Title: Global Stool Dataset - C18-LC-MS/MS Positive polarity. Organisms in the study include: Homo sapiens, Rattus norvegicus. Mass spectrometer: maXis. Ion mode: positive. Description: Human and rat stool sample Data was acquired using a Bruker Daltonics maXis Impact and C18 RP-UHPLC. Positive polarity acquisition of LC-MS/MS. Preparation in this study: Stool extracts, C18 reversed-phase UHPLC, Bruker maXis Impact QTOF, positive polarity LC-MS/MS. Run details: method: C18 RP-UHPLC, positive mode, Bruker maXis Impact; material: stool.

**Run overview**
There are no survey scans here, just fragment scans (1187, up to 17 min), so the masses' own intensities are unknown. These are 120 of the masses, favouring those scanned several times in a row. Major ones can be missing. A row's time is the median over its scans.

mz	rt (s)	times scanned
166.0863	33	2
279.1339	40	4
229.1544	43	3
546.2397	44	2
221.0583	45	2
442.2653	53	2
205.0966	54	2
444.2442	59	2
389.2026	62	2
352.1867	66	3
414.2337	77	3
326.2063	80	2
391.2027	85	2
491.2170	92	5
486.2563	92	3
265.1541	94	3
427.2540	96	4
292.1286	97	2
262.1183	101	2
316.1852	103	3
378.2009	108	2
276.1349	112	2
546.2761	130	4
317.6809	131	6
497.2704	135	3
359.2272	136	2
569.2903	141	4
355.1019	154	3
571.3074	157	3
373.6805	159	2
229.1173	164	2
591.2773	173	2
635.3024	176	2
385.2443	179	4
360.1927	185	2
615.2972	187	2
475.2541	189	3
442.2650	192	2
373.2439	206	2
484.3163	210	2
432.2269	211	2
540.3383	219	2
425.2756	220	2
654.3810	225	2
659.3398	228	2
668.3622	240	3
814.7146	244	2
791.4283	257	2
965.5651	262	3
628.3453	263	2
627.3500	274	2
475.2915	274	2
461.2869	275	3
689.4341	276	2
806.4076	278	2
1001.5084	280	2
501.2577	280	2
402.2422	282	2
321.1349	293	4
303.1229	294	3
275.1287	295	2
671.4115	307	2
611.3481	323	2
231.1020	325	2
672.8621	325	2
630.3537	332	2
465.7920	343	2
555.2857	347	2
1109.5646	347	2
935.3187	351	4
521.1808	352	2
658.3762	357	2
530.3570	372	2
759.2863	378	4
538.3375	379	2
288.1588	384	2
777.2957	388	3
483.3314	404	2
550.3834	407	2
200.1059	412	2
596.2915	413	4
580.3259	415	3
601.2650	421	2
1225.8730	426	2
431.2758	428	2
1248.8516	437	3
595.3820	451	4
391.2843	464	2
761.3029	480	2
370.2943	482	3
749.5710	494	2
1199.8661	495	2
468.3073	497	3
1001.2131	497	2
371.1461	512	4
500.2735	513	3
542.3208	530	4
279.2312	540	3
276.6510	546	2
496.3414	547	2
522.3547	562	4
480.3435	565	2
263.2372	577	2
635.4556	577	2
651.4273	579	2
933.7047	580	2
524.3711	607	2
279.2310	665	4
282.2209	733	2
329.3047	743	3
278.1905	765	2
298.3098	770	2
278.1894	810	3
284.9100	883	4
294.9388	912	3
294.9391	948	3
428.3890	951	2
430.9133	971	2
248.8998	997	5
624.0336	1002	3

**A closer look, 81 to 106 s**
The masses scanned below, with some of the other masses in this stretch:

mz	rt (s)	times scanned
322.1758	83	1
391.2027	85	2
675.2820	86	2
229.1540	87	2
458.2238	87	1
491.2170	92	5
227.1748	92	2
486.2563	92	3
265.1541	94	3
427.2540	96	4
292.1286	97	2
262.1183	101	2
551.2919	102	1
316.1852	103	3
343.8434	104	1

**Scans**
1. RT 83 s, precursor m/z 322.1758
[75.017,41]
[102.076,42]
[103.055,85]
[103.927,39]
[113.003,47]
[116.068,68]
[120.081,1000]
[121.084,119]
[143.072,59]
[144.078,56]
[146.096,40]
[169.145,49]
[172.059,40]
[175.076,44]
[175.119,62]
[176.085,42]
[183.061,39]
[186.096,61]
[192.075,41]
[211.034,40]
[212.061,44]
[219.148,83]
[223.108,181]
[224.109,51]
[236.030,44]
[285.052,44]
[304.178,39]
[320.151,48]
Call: C16H24N3O4+; most likely C16H23N3O4 as [M+H]+. No structure assigned.
Structure candidates for C16H23N3O4 [M+H]+, most likely first:
  Phe-Val-Gly, CC(C)C(NC(=O)C(N)Cc1ccccc1)C(=O)NCC(=O)O (0.15)
  Phe-Gly-Val, CC(C)C(NC(=O)CNC(=O)C(N)Cc1ccccc1)C(=O)O (0.07)
  Val-Phe-Gly, CC(C)C(N)C(=O)NC(Cc1ccccc1)C(=O)NCC(=O)O (0.05)
  other (0.73)
Peak formulas, by exact mass:
  223.108: C11H15N2O3+ loss of C5H9NO
  219.148: C13H19N2O+ loss of C3H5NO3
  175.076: C11H11O2+ loss of C5H13N3O2
  146.096: C10H12N+ loss of C6H12N2O4
  120.081: C8H10N+
  103.055: C8H7+

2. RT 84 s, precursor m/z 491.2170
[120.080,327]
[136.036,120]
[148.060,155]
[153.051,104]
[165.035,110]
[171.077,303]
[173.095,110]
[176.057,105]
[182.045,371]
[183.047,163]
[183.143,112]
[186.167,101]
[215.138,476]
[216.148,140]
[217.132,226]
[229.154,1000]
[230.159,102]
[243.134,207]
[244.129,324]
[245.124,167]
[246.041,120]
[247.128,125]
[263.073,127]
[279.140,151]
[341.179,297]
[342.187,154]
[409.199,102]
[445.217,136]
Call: C20H35N4O8S+; most likely C20H34N4O8S as [M+H]+. No structure assigned. Likely class: Polypeptides. This scan alone may not settle the call.
Peak formulas, by exact mass:
  409.199: C17H33N2O7S+ loss of C3H2N2O
  342.187: C12H28N3O8+ loss of C8H7NS
  279.140: C16H23O2S+
  263.073: C14H15O3S+
  247.128: C10H19N2O5+
  246.041: C9H12NO5S+
  245.124: C9H17N4O4+
  244.129: C10H18N3O4+
  243.134: C11H19N2O4+
  229.154: C11H21N2O3+
  217.132: C13H17N2O+
  216.148: C13H18N3+
  215.138: C10H19N2O3+
  182.045: C8H8NO4+
  176.057: C9H8N2O2+•
  173.095: C12H13O+
  171.077: C7H11N2O3+
  165.035: C7H7N3S+•
  153.051: C3H9N2O5+
  148.060: C5H10NO4+
  120.080: C8H10N+

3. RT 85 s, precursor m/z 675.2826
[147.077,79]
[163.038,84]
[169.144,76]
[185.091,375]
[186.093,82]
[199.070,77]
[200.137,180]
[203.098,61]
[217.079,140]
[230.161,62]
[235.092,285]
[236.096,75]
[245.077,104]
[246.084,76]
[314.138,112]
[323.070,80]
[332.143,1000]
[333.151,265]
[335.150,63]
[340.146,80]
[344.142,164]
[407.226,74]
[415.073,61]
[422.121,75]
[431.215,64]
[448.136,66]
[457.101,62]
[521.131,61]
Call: C27H43N6O14+; most likely C27H42N6O14 as [M+H]+. No structure assigned. Likely class: Polypeptides. This scan alone may not settle the call.
Peak formulas, by exact mass:
  457.101: C13H21N4O14+
  422.121: C18H20N3O9+
  415.073: C14H15N4O11+
  340.146: C10H22N5O8+
  246.084: C7H12N5O5+
  230.161: C9H20N5O2+
  199.070: C8H11N2O4+
  185.091: C8H13N2O3+
  169.144: C8H17N4+
  163.038: C9H7O3+

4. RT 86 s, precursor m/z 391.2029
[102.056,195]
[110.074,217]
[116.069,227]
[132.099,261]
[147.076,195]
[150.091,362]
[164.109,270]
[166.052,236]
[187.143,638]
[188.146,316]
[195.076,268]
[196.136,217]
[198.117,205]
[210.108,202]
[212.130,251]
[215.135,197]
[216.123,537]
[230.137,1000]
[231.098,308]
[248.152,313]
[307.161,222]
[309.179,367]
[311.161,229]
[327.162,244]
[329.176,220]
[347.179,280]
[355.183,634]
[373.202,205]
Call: Mass differences fit 2 H2O to 355.183. Small ions: 116.069 C5H10NO2+, 102.056 C4H8NO2+. No confident formula. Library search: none.

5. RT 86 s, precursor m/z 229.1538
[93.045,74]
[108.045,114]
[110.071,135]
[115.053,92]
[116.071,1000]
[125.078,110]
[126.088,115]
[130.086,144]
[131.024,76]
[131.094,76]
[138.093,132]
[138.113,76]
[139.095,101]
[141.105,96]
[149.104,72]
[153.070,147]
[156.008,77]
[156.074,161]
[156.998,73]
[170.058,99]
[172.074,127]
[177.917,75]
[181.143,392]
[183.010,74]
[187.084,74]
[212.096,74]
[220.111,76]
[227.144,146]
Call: Best ion formula, uncertain: C11H21N2O3+. This scan alone may not settle the call. Much of the strong signal is not assigned to this ion.

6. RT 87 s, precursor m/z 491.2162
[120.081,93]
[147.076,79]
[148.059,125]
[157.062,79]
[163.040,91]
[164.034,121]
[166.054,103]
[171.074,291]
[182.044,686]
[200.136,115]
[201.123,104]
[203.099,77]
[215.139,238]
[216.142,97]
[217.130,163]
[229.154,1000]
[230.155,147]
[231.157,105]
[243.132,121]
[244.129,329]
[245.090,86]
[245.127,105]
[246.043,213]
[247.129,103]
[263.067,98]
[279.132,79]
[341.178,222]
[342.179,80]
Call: C20H35N4O8S+; most likely C20H34N4O8S as [M+H]+. No structure assigned. Likely class: Polypeptides.
Peak formulas, by exact mass:
  279.132: C14H19N2O4+
  263.067: C12H11N2O5+
  247.129: C10H19N2O5+
  246.043: C9H12NO5S+
  245.127: C14H17N2O2+
  244.129: C10H18N3O4+
  243.132: C11H19N2O4+
  229.154: C11H21N2O3+
  217.130: C8H17N4O3+
  215.139: C10H19N2O3+
  201.123: C9H17N2O3+
  182.044: C8H8NO4+
  166.054: C5H12NO3S+
  164.034: C8H6NO3+
  147.076: C5H11N2O3+
  120.081: C8H10N+

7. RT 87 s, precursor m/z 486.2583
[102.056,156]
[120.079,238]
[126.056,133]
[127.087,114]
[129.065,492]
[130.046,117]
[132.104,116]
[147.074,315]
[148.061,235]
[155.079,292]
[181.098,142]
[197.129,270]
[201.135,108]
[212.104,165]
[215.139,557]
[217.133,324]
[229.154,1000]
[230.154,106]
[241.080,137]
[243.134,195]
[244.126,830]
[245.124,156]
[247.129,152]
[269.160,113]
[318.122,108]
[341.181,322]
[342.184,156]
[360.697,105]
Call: C21H36N5O8+; most likely C21H35N5O8 as [M+H]+. No structure assigned. This scan alone may not settle the call.
Peak formulas, by exact mass:
  341.181: C15H25N4O5+ loss of C6H11NO3
  247.129: C10H19N2O5+
  245.124: C9H17N4O4+
  244.126: C5H18N5O6+
  243.134: C11H19N2O4+
  241.080: C10H13N2O5+
  229.154: C11H21N2O3+
  217.133: C13H17N2O+
  215.139: C10H19N2O3+
  201.135: C8H17N4O2+
  181.098: C9H13N2O2+
  155.079: C5H9N5O+•
  148.061: C6H6N5+
  129.065: C5H9N2O2+
  127.087: C6H11N2O+
  102.056: C4H8NO2+

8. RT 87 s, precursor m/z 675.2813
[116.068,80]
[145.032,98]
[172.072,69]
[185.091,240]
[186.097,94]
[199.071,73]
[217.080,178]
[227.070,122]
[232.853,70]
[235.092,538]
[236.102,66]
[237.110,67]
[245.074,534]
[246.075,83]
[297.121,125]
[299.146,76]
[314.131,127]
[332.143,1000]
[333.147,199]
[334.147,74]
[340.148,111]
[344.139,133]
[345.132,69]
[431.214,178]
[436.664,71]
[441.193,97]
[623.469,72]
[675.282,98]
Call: C27H43N6O14+; most likely C27H42N6O14 as [M+H]+. No structure assigned. Likely class: Polypeptides.
Peak formulas, by exact mass:
  675.282: C27H43N6O14+ precursor
  314.131: C8H20N5O8+
  237.110: C9H13N6O2+
  236.102: C11H14N3O3+
  227.070: C14H11O3+
  217.080: C6H11N5O4+•
  185.091: C8H13N2O3+

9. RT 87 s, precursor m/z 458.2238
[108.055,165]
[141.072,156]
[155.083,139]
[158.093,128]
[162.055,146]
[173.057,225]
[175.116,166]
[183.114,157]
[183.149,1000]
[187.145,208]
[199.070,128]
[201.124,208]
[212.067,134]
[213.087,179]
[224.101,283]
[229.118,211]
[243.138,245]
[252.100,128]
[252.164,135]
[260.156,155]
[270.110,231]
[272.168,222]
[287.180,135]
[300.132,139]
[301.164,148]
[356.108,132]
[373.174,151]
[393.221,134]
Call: Small ions: 108.055 C5H6N3+. No confident formula. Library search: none.

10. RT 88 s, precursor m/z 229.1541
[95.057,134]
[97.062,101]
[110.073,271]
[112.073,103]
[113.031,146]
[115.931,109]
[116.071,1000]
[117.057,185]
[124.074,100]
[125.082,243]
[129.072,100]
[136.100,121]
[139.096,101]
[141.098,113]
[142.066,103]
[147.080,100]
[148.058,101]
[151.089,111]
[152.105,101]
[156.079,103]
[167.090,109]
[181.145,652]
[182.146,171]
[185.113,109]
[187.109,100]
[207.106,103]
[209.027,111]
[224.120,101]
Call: Best ion formula, uncertain: C11H21N2O3+. This scan alone may not settle the call.

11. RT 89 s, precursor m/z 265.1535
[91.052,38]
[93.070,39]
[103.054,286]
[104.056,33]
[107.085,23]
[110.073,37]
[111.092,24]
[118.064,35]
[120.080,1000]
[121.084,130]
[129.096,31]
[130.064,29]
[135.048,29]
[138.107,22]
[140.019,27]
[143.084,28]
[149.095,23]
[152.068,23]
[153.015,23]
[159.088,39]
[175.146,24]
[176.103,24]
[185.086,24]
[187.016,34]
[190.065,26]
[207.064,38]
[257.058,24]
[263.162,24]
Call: [M+H]+ of C14H20N2O3; a weak lead is Phenylalanylvaline, CC(C)C(NC(=O)C(N)Cc1ccccc1)C(=O)O or something close to it. Likely class: Carboxylic acids and derivatives.
Peak formulas, by exact mass:
  120.080: C8H10N+ loss of C6H11NO3
  103.054: C8H7+ loss of C6H14N2O3

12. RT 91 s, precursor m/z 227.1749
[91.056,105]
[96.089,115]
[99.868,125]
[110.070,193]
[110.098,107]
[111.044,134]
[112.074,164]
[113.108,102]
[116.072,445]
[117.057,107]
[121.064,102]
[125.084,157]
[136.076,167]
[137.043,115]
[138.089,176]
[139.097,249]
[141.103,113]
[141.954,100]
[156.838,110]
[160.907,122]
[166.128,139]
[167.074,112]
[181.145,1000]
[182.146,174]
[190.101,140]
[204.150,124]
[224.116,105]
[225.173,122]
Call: Best ion formula, uncertain: C12H23N2O2+.

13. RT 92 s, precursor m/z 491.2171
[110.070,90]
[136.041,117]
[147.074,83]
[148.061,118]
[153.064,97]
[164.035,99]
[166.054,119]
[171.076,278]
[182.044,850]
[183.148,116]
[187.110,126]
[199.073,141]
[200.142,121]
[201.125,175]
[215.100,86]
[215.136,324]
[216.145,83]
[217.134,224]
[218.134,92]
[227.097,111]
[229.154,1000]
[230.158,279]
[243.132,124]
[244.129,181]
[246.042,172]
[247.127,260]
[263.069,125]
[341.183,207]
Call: C20H35N4O8S+; most likely C20H34N4O8S as [M+H]+. No structure assigned. Likely class: Polypeptides.
Peak formulas, by exact mass:
  246.042: C9H12NO5S+
  244.129: C10H18N3O4+
  243.132: C11H19N2O4+
  229.154: C11H21N2O3+
  227.097: C5H15N4O6+
  217.134: C13H17N2O+
  201.125: C12H15N3+•
  200.142: C14H18N+
  199.073: C5H15N2O4S+
  187.110: C11H13N3+•
  183.148: C10H19N2O+
  182.044: C8H8NO4+
  171.076: C7H11N2O3+
  166.054: C5H12NO3S+
  164.035: C8H6NO3+
  110.070: C5H8N3+

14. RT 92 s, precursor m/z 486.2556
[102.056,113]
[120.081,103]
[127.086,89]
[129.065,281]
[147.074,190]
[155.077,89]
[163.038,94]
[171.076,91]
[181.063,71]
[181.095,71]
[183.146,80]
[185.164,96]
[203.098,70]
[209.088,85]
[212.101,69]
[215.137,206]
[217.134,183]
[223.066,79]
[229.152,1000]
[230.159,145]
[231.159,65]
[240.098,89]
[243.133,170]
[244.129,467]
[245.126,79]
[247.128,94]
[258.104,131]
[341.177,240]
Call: C21H36N5O8+; most likely C21H35N5O8 as [M+H]+. No structure assigned. This scan alone may not settle the call.
Peak formulas, by exact mass:
  258.104: C5H16N5O7+
  247.128: C10H19N2O5+
  244.129: C10H18N3O4+
  243.133: C11H19N2O4+
  240.098: C10H14N3O4+
  230.159: C9H20N5O2+
  223.066: C5H11N4O6+
  217.134: C13H17N2O+
  212.101: C9H14N3O3+
  209.088: C5H13N4O5+
  185.164: C10H21N2O+
  171.076: C7H11N2O3+
  163.038: C9H7O3+
  129.065: C5H9N2O2+
  127.086: C6H11N2O+
  120.081: C8H10N+

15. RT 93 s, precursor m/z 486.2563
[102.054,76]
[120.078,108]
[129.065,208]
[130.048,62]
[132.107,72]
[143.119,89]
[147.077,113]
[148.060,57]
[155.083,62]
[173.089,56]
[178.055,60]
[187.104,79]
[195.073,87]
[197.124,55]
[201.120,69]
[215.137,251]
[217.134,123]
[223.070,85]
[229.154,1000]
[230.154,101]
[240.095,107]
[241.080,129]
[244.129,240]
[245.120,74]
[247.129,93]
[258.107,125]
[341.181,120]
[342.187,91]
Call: C21H36N5O8+; most likely C21H35N5O8 as [M+H]+. No structure assigned.
Peak formulas, by exact mass:
  342.187: C12H28N3O8+ loss of C9H8N2
  341.181: C15H25N4O5+ loss of C6H11NO3
  258.107: C10H16N3O5+
  247.129: C10H19N2O5+
  244.129: C10H18N3O4+
  241.080: C10H13N2O5+
  230.154: C15H20NO+
  229.154: C11H21N2O3+
  217.134: C13H17N2O+
  197.124: C5H17N4O4+
  147.077: C5H11N2O3+

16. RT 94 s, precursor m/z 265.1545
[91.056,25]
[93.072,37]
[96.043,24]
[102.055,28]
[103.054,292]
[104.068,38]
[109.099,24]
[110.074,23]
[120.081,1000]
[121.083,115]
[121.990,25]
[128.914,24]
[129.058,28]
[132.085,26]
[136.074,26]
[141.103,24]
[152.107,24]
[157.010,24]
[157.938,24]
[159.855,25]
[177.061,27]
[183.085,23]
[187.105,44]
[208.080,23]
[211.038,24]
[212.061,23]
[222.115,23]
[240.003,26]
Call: C14H21N2O3+; most likely C14H20N2O3 as [M+H]+. No structure assigned. Likely class: Carboxylic acids and derivatives. This scan alone may not settle the call.
Structure candidates for C14H20N2O3 [M+H]+, most likely first:
  Phenylalanylvaline, CC(C)C(NC(=O)C(N)Cc1ccccc1)C(=O)O (0.17)
  other (0.83)
Peak formulas, by exact mass:
  120.081: C8H10N+ loss of C6H11NO3
  103.054: C8H7+ loss of C6H14N2O3

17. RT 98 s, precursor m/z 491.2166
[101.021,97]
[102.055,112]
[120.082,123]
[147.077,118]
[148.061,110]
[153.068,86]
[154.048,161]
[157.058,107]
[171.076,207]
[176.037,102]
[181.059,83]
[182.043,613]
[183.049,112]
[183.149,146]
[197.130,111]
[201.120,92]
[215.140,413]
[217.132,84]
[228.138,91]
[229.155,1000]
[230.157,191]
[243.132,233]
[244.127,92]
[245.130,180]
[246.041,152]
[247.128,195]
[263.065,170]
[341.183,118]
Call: C20H35N4O8S+; most likely C20H34N4O8S as [M+H]+. No structure assigned. Likely class: Polypeptides.
Peak formulas, by exact mass:
  247.128: C10H19N2O5+
  229.155: C11H21N2O3+
  228.138: C15H18NO+
  217.132: C13H17N2O+
  215.140: C13H17N3+•
  183.149: C10H19N2O+
  176.037: C6H10NO3S+
  171.076: C7H11N2O3+
  153.068: C4H13N2O2S+
  147.077: C5H11N2O3+
  102.055: C4H8NO2+

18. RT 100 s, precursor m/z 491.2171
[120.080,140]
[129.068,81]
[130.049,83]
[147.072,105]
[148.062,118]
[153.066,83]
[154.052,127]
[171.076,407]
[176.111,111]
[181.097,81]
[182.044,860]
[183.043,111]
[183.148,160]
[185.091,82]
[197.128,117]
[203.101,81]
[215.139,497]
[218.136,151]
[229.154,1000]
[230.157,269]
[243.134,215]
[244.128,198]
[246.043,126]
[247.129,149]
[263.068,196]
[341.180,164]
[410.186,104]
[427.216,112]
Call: C20H35N4O8S+; most likely C20H34N4O8S as [M+H]+. No structure assigned. Likely class: Polypeptides.
Peak formulas, by exact mass:
  427.216: C19H31N4O7+ loss of CH4OS
  263.068: C9H15N2O5S+
  247.129: C10H19N2O5+
  246.043: C9H12NO5S+
  244.128: C10H18N3O4+
  243.134: C11H19N2O4+
  229.154: C11H21N2O3+
  215.139: C10H19N2O3+
  203.101: C8H15N2O4+
  197.128: C10H17N2O2+
  185.091: C8H13N2O3+
  183.148: C10H19N2O+
  182.044: C8H8NO4+
  181.097: C9H13N2O2+
  171.076: C7H11N2O3+
  154.052: C4H12NO3S+
  153.066: C7H9N2O2+
  148.062: C8H8N2O+•
  130.049: C5H8NO3+
  120.080: C8H10N+

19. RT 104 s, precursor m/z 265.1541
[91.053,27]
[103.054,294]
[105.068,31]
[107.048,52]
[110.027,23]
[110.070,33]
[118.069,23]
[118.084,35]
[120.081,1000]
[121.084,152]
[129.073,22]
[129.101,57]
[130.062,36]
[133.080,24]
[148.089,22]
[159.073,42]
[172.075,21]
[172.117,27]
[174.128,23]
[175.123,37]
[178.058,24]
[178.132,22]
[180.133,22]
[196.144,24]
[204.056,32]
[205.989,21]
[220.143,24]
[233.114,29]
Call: [M+H]+ of C14H20N2O3; a weak lead is Phenylalanylvaline, CC(C)C(NC(=O)C(N)Cc1ccccc1)C(=O)O or something close to it. Likely class: Carboxylic acids and derivatives.
Peak formulas, by exact mass:
  129.101: C6H13N2O+ loss of C8H8O2
  120.081: C8H10N+ loss of C6H11NO3
  107.048: C7H7O+ loss of C7H14N2O2
  103.054: C8H7+ loss of C6H14N2O3

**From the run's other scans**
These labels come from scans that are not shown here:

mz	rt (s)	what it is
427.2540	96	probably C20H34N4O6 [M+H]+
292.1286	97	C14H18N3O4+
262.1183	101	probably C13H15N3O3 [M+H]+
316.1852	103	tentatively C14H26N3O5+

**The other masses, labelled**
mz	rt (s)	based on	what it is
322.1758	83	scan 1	probably C16H23N3O4 [M+H]+
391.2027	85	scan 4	not assigned
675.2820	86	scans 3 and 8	probably C27H42N6O14 [M+H]+
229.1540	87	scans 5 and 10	tentatively C11H21N2O3+ (the spectrum may be mixed)
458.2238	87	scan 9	not assigned
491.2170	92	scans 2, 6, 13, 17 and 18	probably C20H34N4O8S [M+H]+
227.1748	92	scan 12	tentatively C12H23N2O2+
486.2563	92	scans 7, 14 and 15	probably C21H35N5O8 [M+H]+
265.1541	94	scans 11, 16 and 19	tentatively Phenylalanylvaline or an isomer, C14H20N2O3 [M+H]+
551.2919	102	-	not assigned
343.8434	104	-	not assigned